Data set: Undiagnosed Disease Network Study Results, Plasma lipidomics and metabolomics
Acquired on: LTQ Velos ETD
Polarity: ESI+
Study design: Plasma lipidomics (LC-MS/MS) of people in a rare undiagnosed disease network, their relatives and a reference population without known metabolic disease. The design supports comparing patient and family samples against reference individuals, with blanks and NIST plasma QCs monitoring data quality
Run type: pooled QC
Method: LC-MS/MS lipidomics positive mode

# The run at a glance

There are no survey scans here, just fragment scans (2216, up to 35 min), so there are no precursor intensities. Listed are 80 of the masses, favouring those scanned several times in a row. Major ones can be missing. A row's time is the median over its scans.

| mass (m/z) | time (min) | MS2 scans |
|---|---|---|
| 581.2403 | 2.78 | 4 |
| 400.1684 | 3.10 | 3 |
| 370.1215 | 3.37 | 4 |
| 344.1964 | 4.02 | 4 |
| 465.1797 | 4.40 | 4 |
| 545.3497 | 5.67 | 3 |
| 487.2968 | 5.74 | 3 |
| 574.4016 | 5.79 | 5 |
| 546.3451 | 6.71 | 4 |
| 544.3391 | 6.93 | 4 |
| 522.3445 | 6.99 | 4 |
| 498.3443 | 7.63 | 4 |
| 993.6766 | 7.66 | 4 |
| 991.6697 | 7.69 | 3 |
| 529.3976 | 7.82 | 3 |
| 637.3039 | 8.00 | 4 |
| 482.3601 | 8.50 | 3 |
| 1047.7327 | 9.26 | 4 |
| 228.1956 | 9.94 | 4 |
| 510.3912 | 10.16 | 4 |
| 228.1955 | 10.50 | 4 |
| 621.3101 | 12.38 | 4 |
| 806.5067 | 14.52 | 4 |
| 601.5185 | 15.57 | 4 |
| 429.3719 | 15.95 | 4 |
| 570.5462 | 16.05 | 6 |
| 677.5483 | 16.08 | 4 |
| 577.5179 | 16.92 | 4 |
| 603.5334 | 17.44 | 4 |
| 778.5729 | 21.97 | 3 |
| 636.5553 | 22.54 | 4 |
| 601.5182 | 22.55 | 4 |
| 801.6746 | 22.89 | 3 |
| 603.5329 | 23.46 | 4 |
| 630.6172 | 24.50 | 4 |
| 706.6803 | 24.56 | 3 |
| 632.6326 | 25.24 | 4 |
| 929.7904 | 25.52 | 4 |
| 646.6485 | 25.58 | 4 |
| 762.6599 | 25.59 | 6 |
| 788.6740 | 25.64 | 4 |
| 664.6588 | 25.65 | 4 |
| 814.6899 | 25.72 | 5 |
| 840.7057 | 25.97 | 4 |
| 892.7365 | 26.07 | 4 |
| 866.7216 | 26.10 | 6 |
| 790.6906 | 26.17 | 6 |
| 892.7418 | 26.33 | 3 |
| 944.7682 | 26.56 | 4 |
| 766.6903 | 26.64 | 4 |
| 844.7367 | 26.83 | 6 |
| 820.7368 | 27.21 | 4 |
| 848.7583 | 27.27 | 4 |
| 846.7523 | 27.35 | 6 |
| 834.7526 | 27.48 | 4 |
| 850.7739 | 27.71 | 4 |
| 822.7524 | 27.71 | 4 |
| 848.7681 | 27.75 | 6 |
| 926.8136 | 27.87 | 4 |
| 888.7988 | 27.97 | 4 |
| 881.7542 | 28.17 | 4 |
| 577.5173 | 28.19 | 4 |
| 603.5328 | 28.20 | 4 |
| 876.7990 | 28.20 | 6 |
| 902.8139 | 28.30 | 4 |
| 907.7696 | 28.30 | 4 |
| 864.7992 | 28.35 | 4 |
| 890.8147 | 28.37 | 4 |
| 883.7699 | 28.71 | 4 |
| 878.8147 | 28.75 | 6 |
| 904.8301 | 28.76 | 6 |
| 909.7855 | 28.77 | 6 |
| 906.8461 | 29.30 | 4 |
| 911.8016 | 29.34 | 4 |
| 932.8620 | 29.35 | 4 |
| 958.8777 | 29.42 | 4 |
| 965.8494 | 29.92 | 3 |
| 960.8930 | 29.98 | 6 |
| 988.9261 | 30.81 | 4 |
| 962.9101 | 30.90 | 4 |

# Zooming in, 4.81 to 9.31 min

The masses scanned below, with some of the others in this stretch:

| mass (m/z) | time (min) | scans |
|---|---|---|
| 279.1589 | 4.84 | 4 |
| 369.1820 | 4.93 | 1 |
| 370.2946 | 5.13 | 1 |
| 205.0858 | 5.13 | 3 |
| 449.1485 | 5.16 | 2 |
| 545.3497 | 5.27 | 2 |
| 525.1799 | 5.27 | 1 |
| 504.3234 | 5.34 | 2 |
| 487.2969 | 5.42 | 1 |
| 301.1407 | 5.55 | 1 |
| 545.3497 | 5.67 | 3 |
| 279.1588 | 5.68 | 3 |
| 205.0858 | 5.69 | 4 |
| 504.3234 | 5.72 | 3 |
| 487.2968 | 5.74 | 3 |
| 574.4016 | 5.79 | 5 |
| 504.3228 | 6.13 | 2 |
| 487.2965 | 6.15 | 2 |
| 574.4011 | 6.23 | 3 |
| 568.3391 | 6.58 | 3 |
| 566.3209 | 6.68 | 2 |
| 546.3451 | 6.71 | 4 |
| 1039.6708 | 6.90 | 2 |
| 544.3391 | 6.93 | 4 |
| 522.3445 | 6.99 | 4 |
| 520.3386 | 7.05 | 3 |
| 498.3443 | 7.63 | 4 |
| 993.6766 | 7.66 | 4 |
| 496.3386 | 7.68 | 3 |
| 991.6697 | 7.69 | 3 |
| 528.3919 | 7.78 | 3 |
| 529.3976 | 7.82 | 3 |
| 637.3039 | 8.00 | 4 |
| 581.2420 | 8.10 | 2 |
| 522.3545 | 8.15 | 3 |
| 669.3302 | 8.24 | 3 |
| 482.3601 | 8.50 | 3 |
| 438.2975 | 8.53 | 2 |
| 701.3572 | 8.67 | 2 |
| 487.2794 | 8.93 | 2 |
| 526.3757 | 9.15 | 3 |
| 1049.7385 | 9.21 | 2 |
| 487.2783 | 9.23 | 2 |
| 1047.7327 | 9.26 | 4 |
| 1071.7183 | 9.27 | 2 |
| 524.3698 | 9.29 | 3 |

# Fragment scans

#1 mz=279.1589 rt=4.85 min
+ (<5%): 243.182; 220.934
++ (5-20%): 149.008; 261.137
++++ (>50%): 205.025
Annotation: Ion formula C16H23O4+; adduct and structure open. A better scan would help confirm this. Much of the strong signal is not assigned to this ion.

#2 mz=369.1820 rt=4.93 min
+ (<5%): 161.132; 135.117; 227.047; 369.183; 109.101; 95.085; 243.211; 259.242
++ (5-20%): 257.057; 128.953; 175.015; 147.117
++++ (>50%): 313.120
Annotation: Mass differences fit C4H8 to 313.120. Small ions: 147.117 C11H15+. Candidate ion formulas, none certain: C19H30O5P+, score 0.36.

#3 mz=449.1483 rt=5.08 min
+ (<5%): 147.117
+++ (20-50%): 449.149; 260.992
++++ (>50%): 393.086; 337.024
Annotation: Mass differences fit C4H8 to 393.086. Candidate ion formulas, none certain: C19H31O8P2+, score 0.32.

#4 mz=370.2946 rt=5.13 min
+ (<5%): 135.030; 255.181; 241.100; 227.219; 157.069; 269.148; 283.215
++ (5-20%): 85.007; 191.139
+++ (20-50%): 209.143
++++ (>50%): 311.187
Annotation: Tentative composition C21H40NO4+. Much of the strong signal is not assigned to this ion.

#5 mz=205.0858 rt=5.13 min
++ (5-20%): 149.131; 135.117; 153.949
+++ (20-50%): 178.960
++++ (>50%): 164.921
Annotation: Reads as inorganic or metal-containing ion. A better scan would help confirm this.

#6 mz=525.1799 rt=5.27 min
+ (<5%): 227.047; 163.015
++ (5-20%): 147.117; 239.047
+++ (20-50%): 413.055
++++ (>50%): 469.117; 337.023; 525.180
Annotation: Tentative composition C25H35O8P2+.
Candidates for C25H34O8P2 [M+H]+, with the chance of each: CC(C)(C)c1ccc(OP2(=O)OCC3(COP(=O)(Oc4ccccc4)OC3)CO2)c(C(C)(C)C)c1 (in silico): 0.13; other: 0.87
Fragment ions: 525.180: precursor; 469.117: C21H27O8P2+ (C4H8 lost); 413.055: C17H19O8P2+ (C8H16 lost); 337.023: C11H15O8P2+ (C14H20 lost); 239.047: C11H12O4P+; 147.117: C11H15+

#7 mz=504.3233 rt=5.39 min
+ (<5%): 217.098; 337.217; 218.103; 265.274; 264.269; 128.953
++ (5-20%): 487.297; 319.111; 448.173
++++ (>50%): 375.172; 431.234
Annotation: Tentative composition C29H47NO4P+.
Candidates for C29H43O4P [M+NH4]+, with the chance of each: CC(C)(C)c1cc2c(c(C(C)(C)C)c1)OP(=O)(O)Oc1c(cc(C(C)(C)C)cc1C(C)(C)C)C2: 0.47; other: 0.53
Fragment ions: 487.297: C29H44O4P+ (NH3 lost); 431.234: C25H36O4P+ (C4H11N lost); 375.172: C21H28O4P+ (C8H19N lost); 217.098: C10H18O3P+

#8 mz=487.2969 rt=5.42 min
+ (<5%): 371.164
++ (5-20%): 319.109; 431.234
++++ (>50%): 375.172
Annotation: [M+H]+ of C29H43O4P; best candidate, uncertain: CC(C)(C)c1cc2c(c(C(C)(C)C)c1)OP(=O)(O)Oc1c(cc(C(C)(C)C)cc1C(C)(C)C)C2. Class: Organic phosphoric acids and derivatives.
Candidates for C29H43O4P [M+H]+, with the chance of each: CC(C)(C)c1cc2c(c(C(C)(C)C)c1)OP(=O)(O)Oc1c(cc(C(C)(C)C)cc1C(C)(C)C)C2: 0.52; other: 0.48
Fragment ions: 431.234: C25H36O4P+ (C4H8 lost); 375.172: C21H28O4P+ (C8H16 lost); 319.109: C17H20O4P+ (C12H24 lost)

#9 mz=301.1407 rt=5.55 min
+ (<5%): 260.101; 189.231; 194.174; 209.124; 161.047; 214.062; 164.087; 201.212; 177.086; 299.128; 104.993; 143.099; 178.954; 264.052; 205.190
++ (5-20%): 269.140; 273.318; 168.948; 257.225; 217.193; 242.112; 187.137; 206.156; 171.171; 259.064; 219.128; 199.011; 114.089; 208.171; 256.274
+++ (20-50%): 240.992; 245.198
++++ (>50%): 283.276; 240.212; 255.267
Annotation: Ion formula C16H22NaO4+; adduct and structure open. Another ion of the same compound would help confirm this. Much of the strong signal is not assigned to this ion.

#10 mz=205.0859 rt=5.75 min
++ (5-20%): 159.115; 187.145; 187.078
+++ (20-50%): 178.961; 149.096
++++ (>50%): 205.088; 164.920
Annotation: Reads as inorganic or metal-containing ion.

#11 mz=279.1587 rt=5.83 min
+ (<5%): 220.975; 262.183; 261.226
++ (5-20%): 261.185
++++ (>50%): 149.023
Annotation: Ion C16H23O4+, likely [M+H]+ of C16H22O4; structure open. Class: Benzene and substituted derivatives. A better scan would help confirm this.
Candidates for C16H22O4 [M+H]+, with the chance of each: Dibutyl phthalate, CCCCOC(=O)c1ccccc1C(=O)OCCCC: 0.27; Octyl hydrogen phthalate, CCCCCCCCOC(=O)c1ccccc1C(=O)O: 0.08; Diisobutyl phthalate, CC(C)COC(=O)c1ccccc1C(=O)OCC(C)C: 0.07; MEHP, CCCCC(CC)COC(=O)c1ccccc1C(=O)O: 0.07; other: 0.51
Fragment ions: 149.023: C8H5O3+ (C8H18O lost)

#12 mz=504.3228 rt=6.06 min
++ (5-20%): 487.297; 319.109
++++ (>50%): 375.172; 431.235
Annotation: Tentative composition C29H47NO4P+.
Candidates for C29H43O4P [M+NH4]+, with the chance of each: CC(C)(C)c1cc2c(c(C(C)(C)C)c1)OP(=O)(O)Oc1c(cc(C(C)(C)C)cc1C(C)(C)C)C2: 0.47; other: 0.53
Fragment ions: 487.297: C29H44O4P+ (NH3 lost); 431.235: C25H36O4P+ (C4H11N lost); 375.172: C21H28O4P+ (C8H19N lost); 319.109: C17H20O4P+ (C12H27N lost)

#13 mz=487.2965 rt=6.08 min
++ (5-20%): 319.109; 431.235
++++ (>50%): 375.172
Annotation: [M+H]+ of C29H43O4P; best candidate, uncertain: CC(C)(C)c1cc2c(c(C(C)(C)C)c1)OP(=O)(O)Oc1c(cc(C(C)(C)C)cc1C(C)(C)C)C2. Class: Organic phosphoric acids and derivatives.
Candidates for C29H43O4P [M+H]+, with the chance of each: CC(C)(C)c1cc2c(c(C(C)(C)C)c1)OP(=O)(O)Oc1c(cc(C(C)(C)C)cc1C(C)(C)C)C2: 0.54; CC(C)(C)c1ccc2c(C(C)(C)C)c1Cc1c(C(C)(C)C)ccc(c1C(C)(C)C)OP(=O)(O)O2: 0.04; COP1(=O)Oc2c(cc(C(C)(C)C)cc2C(C)(C)C)-c2cc(C(C)(C)C)cc(C(C)(C)C)c2O1: 0.04; CC(C)(C)c1cc2c(c(C(C)(C)C)c1)Cc1c(cc(C(C)(C)C)cc1C(C)(C)C)OP(=O)(O)O2: 0.04; other: 0.34
Fragment ions: 431.235: C25H36O4P+ (C4H8 lost); 375.172: C21H28O4P+ (C8H16 lost); 319.109: C17H20O4P+ (C12H24 lost)

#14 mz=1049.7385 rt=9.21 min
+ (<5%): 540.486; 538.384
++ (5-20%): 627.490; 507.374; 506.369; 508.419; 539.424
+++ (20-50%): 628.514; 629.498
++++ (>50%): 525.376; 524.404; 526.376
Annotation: Ion formula C52H109N2O14P2+; adduct and structure open. The selected precursor is its M+2 isotope peak.

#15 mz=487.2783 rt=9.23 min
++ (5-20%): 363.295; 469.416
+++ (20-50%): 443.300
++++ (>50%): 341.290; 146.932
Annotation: Tentative composition C23H45NaO7P+. A better scan would help confirm this.

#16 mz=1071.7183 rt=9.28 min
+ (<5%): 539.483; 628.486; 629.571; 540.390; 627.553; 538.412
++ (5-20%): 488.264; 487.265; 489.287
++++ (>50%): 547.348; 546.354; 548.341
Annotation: Tentative composition C52H108N2NaO14P2+. The selected precursor is its M+2 isotope peak.

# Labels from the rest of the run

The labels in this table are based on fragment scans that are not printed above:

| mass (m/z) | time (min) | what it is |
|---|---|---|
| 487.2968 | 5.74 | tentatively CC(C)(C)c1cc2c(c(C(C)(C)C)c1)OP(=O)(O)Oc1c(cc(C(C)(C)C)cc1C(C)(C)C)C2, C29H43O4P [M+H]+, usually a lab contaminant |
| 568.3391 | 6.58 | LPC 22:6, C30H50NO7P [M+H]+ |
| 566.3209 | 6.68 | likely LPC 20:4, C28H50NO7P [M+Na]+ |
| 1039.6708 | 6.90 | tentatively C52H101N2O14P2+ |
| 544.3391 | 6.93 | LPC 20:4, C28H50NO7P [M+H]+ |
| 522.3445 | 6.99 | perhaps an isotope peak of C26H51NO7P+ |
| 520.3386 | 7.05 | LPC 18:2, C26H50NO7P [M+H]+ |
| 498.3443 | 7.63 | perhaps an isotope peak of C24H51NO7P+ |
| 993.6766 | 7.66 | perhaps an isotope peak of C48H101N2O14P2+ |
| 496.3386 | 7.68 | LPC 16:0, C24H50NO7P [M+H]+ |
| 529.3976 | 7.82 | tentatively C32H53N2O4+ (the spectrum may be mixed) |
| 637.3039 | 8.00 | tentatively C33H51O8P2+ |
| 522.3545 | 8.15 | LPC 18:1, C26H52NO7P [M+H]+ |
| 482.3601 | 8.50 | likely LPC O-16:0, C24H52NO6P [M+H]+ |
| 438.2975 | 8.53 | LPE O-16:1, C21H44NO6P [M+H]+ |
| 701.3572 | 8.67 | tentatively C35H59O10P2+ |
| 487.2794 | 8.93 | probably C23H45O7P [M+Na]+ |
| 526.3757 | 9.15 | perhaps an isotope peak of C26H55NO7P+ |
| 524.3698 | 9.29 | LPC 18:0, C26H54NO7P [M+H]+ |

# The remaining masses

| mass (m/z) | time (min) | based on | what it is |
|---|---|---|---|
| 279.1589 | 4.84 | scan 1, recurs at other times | probably C16H23O4+ (the spectrum may be mixed) (perhaps background, or a peak's tail) |
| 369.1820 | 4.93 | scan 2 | unknown |
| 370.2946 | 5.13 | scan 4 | tentatively C21H40NO4+ (the spectrum may be mixed) |
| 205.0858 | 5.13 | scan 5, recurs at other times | probably an inorganic or metal-containing ion (perhaps background, or a peak's tail) |
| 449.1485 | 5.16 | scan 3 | unknown |
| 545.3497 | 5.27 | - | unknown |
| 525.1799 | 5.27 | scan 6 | tentatively C25H35O8P2+ |
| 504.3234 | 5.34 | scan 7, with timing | probably [M+NH4]+ of the molecule that gives 487.2969 (C29H43O4P), usually a lab contaminant |
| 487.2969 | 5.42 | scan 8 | tentatively CC(C)(C)c1cc2c(c(C(C)(C)C)c1)OP(=O)(O)Oc1c(cc(C(C)(C)C)cc1C(C)(C)C)C2, C29H43O4P [M+H]+, usually a lab contaminant |
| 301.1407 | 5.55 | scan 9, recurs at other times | probably C16H22NaO4+ (the spectrum may be mixed) (perhaps background, or a peak's tail) |
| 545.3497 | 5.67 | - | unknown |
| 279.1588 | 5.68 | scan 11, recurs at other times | probably C16H22O4 [M+H]+ (perhaps background, or a peak's tail) |
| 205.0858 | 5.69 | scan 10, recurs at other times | probably an inorganic or metal-containing ion (perhaps background, or a peak's tail) |
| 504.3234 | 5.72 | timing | probably [M+NH4]+ of the molecule that gives 487.2968 (C29H43O4P), usually a lab contaminant |
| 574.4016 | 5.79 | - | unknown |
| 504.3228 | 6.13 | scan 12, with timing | probably [M+NH4]+ of the molecule that gives 487.2965 (C29H43O4P), usually a lab contaminant |
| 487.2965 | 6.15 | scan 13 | tentatively CC(C)(C)c1cc2c(c(C(C)(C)C)c1)OP(=O)(O)Oc1c(cc(C(C)(C)C)cc1C(C)(C)C)C2, C29H43O4P [M+H]+, usually a lab contaminant |
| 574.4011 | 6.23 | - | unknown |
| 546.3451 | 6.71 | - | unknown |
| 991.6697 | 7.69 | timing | probably [2M+H]+ of the molecule that gives 496.3386 (LPC 16:0) |
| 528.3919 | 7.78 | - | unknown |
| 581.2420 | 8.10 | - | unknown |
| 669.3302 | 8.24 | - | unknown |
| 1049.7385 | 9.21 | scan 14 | perhaps an isotope peak of C52H109N2O14P2+ |
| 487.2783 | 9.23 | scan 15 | tentatively C23H45NaO7P+ |
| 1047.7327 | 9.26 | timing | probably [2M+H]+ of the molecule that gives 524.3698 (LPC 18:0) |
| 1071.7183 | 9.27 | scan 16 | perhaps an isotope peak of C52H108N2NaO14P2+ |

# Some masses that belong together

- At 5.42 min, 2 masses probably come from one molecule, tentatively CC(C)(C)c1cc2c(c(C(C)(C)C)c1)OP(=O)(O)Oc1c(cc(C(C)(C)C)cc1C(C)(C)C)C2 (C29H43O4P), usually a lab contaminant: 487.2969 [M+H]+ and 504.3234 [M+NH4]+.
- At 5.74 min, 2 masses probably come from one molecule, tentatively CC(C)(C)c1cc2c(c(C(C)(C)C)c1)OP(=O)(O)Oc1c(cc(C(C)(C)C)cc1C(C)(C)C)C2 (C29H43O4P), usually a lab contaminant: 487.2968 [M+H]+ and 504.3234 [M+NH4]+.
- At 6.15 min, 2 masses probably come from one molecule, tentatively CC(C)(C)c1cc2c(c(C(C)(C)C)c1)OP(=O)(O)Oc1c(cc(C(C)(C)C)cc1C(C)(C)C)C2 (C29H43O4P), usually a lab contaminant: 487.2965 [M+H]+ and 504.3228 [M+NH4]+.
- At 7.68 min, 2 masses probably come from one molecule, LPC 16:0 (C24H50NO7P): 496.3386 [M+H]+ and 991.6697 [2M+H]+.
- At 9.29 min, 2 masses probably come from one molecule, LPC 18:0 (C26H54NO7P): 524.3698 [M+H]+ and 1047.7327 [2M+H]+.